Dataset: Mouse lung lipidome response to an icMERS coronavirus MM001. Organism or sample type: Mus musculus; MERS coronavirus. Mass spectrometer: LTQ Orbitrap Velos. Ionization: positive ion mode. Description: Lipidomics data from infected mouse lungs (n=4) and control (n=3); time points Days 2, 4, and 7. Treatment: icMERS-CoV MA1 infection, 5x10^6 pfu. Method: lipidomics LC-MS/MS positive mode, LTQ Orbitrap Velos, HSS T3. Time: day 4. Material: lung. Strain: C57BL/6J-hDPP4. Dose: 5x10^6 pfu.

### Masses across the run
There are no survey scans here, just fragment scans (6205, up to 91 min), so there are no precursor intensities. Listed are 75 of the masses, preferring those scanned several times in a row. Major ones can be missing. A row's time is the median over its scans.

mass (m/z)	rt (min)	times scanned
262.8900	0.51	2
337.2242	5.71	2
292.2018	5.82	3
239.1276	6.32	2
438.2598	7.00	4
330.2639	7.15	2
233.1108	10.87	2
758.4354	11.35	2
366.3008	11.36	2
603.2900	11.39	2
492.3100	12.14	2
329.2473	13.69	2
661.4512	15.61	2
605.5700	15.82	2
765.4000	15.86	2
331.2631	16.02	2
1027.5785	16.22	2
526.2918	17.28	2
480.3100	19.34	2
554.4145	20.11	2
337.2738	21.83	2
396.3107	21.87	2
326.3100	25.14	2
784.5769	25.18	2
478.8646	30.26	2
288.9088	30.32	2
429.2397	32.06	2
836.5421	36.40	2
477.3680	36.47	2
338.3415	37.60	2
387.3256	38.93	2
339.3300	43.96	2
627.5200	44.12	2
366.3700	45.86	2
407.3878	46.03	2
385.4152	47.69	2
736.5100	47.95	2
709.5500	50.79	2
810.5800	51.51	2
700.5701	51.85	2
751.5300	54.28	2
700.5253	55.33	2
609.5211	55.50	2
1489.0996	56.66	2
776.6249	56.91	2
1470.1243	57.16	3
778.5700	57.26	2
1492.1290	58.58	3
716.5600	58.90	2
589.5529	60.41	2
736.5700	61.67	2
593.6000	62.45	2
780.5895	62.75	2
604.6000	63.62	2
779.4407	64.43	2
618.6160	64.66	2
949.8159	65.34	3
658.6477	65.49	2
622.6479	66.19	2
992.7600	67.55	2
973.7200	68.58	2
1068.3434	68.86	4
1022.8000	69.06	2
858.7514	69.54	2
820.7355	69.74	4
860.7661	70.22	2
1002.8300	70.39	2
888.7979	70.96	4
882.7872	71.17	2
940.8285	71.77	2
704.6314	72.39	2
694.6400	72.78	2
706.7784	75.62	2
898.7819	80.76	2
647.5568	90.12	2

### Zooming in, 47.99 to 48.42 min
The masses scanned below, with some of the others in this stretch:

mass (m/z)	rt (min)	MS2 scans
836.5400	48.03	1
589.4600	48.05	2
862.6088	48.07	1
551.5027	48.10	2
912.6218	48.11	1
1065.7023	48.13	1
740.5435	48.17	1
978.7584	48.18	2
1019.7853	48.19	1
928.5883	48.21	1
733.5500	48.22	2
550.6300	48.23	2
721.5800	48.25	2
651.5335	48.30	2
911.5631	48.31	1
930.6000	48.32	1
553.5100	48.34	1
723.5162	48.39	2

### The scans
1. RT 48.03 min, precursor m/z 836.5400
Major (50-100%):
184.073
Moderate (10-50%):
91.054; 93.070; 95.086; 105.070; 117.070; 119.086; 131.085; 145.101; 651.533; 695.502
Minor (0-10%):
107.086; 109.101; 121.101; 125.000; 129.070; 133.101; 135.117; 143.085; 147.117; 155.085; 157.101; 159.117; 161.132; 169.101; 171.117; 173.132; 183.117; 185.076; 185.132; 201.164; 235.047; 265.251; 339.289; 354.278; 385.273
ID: C46H79NO10P+; most likely C46H78NO10P as [M+H]+. No structure assigned. Class: Glycerophospholipids.
Peaks:
- 91.054 C7H7+
- 93.070 C7H9+
- 95.086 C7H11+
- 105.070 C8H9+
- 107.086 C8H11+
- 109.101 C8H13+
- 117.070 C9H9+
- 119.086 C9H11+
- 121.101 C9H13+
- 129.070 C10H9+
- 131.085 C10H11+
- 133.101 C10H13+
- 135.117 C10H15+
- 143.085 C11H11+
- 145.101 C11H13+
- 147.117 C11H15+
- 157.101 C12H13+
- 159.117 C12H15+
- 161.132 C12H17+
- 171.117 C13H15+
- 173.132 C13H17+
- 184.073 C5H15NO4P+
- 201.164 C15H21+
- 339.289 C21H39O3+
- 695.502 C40H72O7P+

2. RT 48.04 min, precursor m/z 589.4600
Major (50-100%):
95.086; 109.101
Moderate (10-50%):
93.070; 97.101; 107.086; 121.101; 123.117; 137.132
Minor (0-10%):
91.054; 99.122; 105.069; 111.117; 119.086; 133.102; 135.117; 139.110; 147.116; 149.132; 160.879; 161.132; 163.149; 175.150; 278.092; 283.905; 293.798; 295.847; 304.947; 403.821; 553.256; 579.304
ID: By mass alone: 161.132 C12H17+, 149.132 C11H17+, 137.132 C10H17+, 135.117 C10H15+, 133.102 C10H13+, 123.117 C9H15+, 121.101 C9H13+, 119.086 C9H11+, 111.117 C8H15+, 109.101 C8H13+, 107.086 C8H11+, 105.069 C8H9+, 97.101 C7H13+, 95.086 C7H11+, 93.070 C7H9+, 91.054 C7H7+. Candidate ion formulas, none certain: C40H61O3+ 0.34. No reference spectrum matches.

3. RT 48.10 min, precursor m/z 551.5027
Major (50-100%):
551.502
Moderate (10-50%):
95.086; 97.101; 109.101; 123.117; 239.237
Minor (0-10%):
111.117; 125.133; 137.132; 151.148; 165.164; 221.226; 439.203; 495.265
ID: Ion formula C35H67O4+; adduct and structure open. Class: Glycerolipids.
Peaks:
- 95.086 C7H11+
- 97.101 C7H13+
- 109.101 C8H13+
- 111.117 C8H15+
- 123.117 C9H15+
- 125.133 C9H17+
- 137.132 C10H17+
- 151.148 C11H19+
- 165.164 C12H21+
- 221.226 C16H29+
- 239.237 C16H31O+
- 551.502 precursor

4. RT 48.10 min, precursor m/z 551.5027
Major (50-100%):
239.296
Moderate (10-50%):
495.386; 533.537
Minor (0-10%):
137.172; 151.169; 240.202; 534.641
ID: Tentative composition C36H63N4+.

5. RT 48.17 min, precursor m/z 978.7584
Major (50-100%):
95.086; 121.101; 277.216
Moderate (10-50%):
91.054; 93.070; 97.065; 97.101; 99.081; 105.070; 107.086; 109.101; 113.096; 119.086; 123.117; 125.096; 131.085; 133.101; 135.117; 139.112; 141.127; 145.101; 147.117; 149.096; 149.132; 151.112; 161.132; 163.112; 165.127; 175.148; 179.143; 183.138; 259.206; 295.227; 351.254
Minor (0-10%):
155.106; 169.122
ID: C57H104NO11+; most likely C57H100O11 as [M+NH4]+. No structure assigned. Class: Glycerolipids.
Peaks:
- 91.054 C7H7+
- 93.070 C7H9+
- 95.086 C7H11+
- 97.065 C6H9O+
- 97.101 C7H13+
- 99.081 C6H11O+
- 105.070 C8H9+
- 107.086 C8H11+
- 109.101 C8H13+
- 113.096 C7H13O+
- 119.086 C9H11+
- 121.101 C9H13+
- 123.117 C9H15+
- 125.096 C8H13O+
- 131.085 C10H11+
- 133.101 C10H13+
- 135.117 C10H15+
- 139.112 C9H15O+
- 141.127 C9H17O+
- 145.101 C11H13+
- 147.117 C11H15+
- 149.096 C10H13O+
- 149.132 C11H17+
- 151.112 C10H15O+
- 155.106 C9H15O2+
- 161.132 C12H17+
- 163.112 C11H15O+
- 165.127 C11H17O+
- 169.122 C10H17O2+
- 175.148 C13H19+
- 179.143 C12H19O+
- 183.138 C11H19O2+
- 259.206 C18H27O+
- 277.216 C18H29O2+
- 295.227 C18H31O3+
- 351.254 C21H35O4+

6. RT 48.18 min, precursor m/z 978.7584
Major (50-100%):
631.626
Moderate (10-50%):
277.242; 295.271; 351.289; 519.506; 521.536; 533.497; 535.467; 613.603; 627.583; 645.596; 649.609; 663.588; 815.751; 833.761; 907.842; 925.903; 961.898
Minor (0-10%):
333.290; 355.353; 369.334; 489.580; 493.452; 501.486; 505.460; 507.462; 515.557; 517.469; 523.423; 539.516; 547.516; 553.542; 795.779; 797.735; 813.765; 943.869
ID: Tentative composition C57H104NO11+. Class: Glycerolipids. A better scan would help confirm this.
Peaks:
- 277.242 C18H31NO+•
- 351.289 C22H39O3+
- 369.334 C23H45O3+
- 501.486 C31H65O4+
- 505.460 C33H61O3+
- 515.557 C37H71+
- 539.516 C38H67O+
- 649.609 C42H81O4+
- 663.588 C42H79O5+
- 797.735 C53H97O4+
- 813.765 C54H101O4+
- 815.751 C53H99O5+
- 833.761 C53H101O6+

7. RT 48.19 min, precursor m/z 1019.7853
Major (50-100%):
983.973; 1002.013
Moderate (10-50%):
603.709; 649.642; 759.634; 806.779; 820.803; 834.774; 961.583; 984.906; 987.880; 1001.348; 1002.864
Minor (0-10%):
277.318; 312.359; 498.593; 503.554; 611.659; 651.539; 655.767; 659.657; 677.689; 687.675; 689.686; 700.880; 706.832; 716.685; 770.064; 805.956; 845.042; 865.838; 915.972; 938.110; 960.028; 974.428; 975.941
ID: Tentative composition C59H107N2O11+. This ion alone may not settle the call.

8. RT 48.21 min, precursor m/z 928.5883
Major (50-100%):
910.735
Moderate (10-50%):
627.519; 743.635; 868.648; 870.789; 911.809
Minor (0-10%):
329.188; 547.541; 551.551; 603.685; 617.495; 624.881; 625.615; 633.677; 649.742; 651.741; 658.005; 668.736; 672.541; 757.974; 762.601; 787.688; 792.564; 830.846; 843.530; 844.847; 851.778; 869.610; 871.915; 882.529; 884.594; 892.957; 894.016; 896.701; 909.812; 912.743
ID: Tentative composition C49H87NO13P+. Some main peaks are unassigned, so the spectrum may be mixed.

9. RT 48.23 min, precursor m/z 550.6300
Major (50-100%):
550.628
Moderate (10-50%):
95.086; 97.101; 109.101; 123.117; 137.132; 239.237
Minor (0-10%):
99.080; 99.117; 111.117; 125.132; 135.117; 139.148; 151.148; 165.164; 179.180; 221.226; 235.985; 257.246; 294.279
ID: By mass alone: 165.164 C12H21+, 151.148 C11H19+, 137.132 C10H17+, 125.132 C9H17+, 123.117 C9H15+, 111.117 C8H15+, 109.101 C8H13+, 97.101 C7H13+, 95.086 C7H11+. Formula: undetermined. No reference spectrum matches.

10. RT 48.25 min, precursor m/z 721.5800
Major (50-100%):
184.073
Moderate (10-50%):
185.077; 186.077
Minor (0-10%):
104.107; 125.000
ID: C39H82N2O7P+; most likely C39H81N2O7P as [M+H]+. No structure assigned.
Peaks:
- 184.073 C5H15NO4P+

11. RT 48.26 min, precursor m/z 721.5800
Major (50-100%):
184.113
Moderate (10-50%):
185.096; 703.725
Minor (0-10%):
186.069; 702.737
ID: C39H82N2O7P+; most likely C39H81N2O7P as [M+H]+. No structure assigned. A better scan would help confirm this.
Peaks:
- 184.113 C13H14N+
- 185.096 C13H13O+

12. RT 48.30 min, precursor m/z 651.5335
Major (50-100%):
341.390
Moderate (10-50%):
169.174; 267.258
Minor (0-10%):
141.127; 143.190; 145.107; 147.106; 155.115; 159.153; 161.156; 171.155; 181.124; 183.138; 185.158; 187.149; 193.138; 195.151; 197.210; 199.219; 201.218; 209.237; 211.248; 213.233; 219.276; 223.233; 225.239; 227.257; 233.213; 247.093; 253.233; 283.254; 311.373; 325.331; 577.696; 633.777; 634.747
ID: Ion formula C43H71O4+; adduct and structure open. A better scan would help confirm this.

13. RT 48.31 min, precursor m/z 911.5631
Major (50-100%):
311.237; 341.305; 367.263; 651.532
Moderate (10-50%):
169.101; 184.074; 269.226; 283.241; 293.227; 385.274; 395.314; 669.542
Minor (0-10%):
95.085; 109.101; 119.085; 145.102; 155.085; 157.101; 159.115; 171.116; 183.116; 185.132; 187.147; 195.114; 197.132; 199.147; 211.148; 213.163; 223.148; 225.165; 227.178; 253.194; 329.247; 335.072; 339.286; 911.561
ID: C49H84O13P+; most likely C49H83O13P as [M+H]+. No structure assigned. Class: Glycerophospholipids.
Peaks:
- 95.085 C7H11+
- 109.101 C8H13+
- 119.085 C9H11+
- 145.102 C11H13+
- 155.085 C12H11+
- 157.101 C12H13+
- 169.101 C13H13+
- 171.116 C13H15+
- 185.132 C14H17+
- 187.147 C14H19+
- 195.114 C8H20O3P+
- 197.132 C15H17+
- 199.147 C15H19+
- 211.148 C16H19+
- 213.163 C16H21+
- 223.148 C17H19+
- 225.165 C17H21+
- 227.178 C17H23+
- 269.226 C20H29+
- 283.241 C21H31+
- 293.227 C22H29+
- 329.247 C22H33O2+
- 341.305 C21H41O3+
- 395.314 C24H43O4+
- 911.561 precursor

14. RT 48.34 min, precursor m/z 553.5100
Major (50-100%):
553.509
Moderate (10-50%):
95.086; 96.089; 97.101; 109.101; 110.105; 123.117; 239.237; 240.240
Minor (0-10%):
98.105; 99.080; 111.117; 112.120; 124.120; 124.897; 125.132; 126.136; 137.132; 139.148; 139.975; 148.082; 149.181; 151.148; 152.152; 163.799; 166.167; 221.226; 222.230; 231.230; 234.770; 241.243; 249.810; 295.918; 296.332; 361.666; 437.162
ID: By mass alone: 151.148 C11H19+, 137.132 C10H17+, 125.132 C9H17+, 123.117 C9H15+, 111.117 C8H15+, 109.101 C8H13+, 97.101 C7H13+, 95.086 C7H11+. Formula: undetermined. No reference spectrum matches.

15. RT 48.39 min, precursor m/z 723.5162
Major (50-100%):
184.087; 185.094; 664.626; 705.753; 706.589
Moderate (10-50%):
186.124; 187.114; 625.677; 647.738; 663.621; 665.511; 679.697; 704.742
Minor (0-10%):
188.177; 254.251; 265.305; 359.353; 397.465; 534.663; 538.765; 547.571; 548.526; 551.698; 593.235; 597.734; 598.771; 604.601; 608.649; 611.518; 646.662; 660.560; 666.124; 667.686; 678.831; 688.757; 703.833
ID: Tentative composition C38H76O10P+.

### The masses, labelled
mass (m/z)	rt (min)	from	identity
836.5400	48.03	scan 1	probably C46H78NO10P [M+H]+
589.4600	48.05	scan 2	no label
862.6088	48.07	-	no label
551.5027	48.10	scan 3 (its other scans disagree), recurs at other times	C35H67O4+ (perhaps background, or a peak's tail)
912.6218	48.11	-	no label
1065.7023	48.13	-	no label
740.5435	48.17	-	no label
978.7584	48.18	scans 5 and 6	probably C57H100O11 [M+NH4]+
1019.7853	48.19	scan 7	tentatively C59H107N2O11+
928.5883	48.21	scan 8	tentatively C49H87NO13P+ (the spectrum may be mixed)
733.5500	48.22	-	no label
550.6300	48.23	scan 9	no label
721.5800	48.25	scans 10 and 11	probably C39H81N2O7P [M+H]+
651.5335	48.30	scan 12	probably C43H71O4+
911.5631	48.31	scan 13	probably C49H83O13P [M+H]+
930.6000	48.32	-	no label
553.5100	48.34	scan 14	no label
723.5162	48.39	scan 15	tentatively C38H76O10P+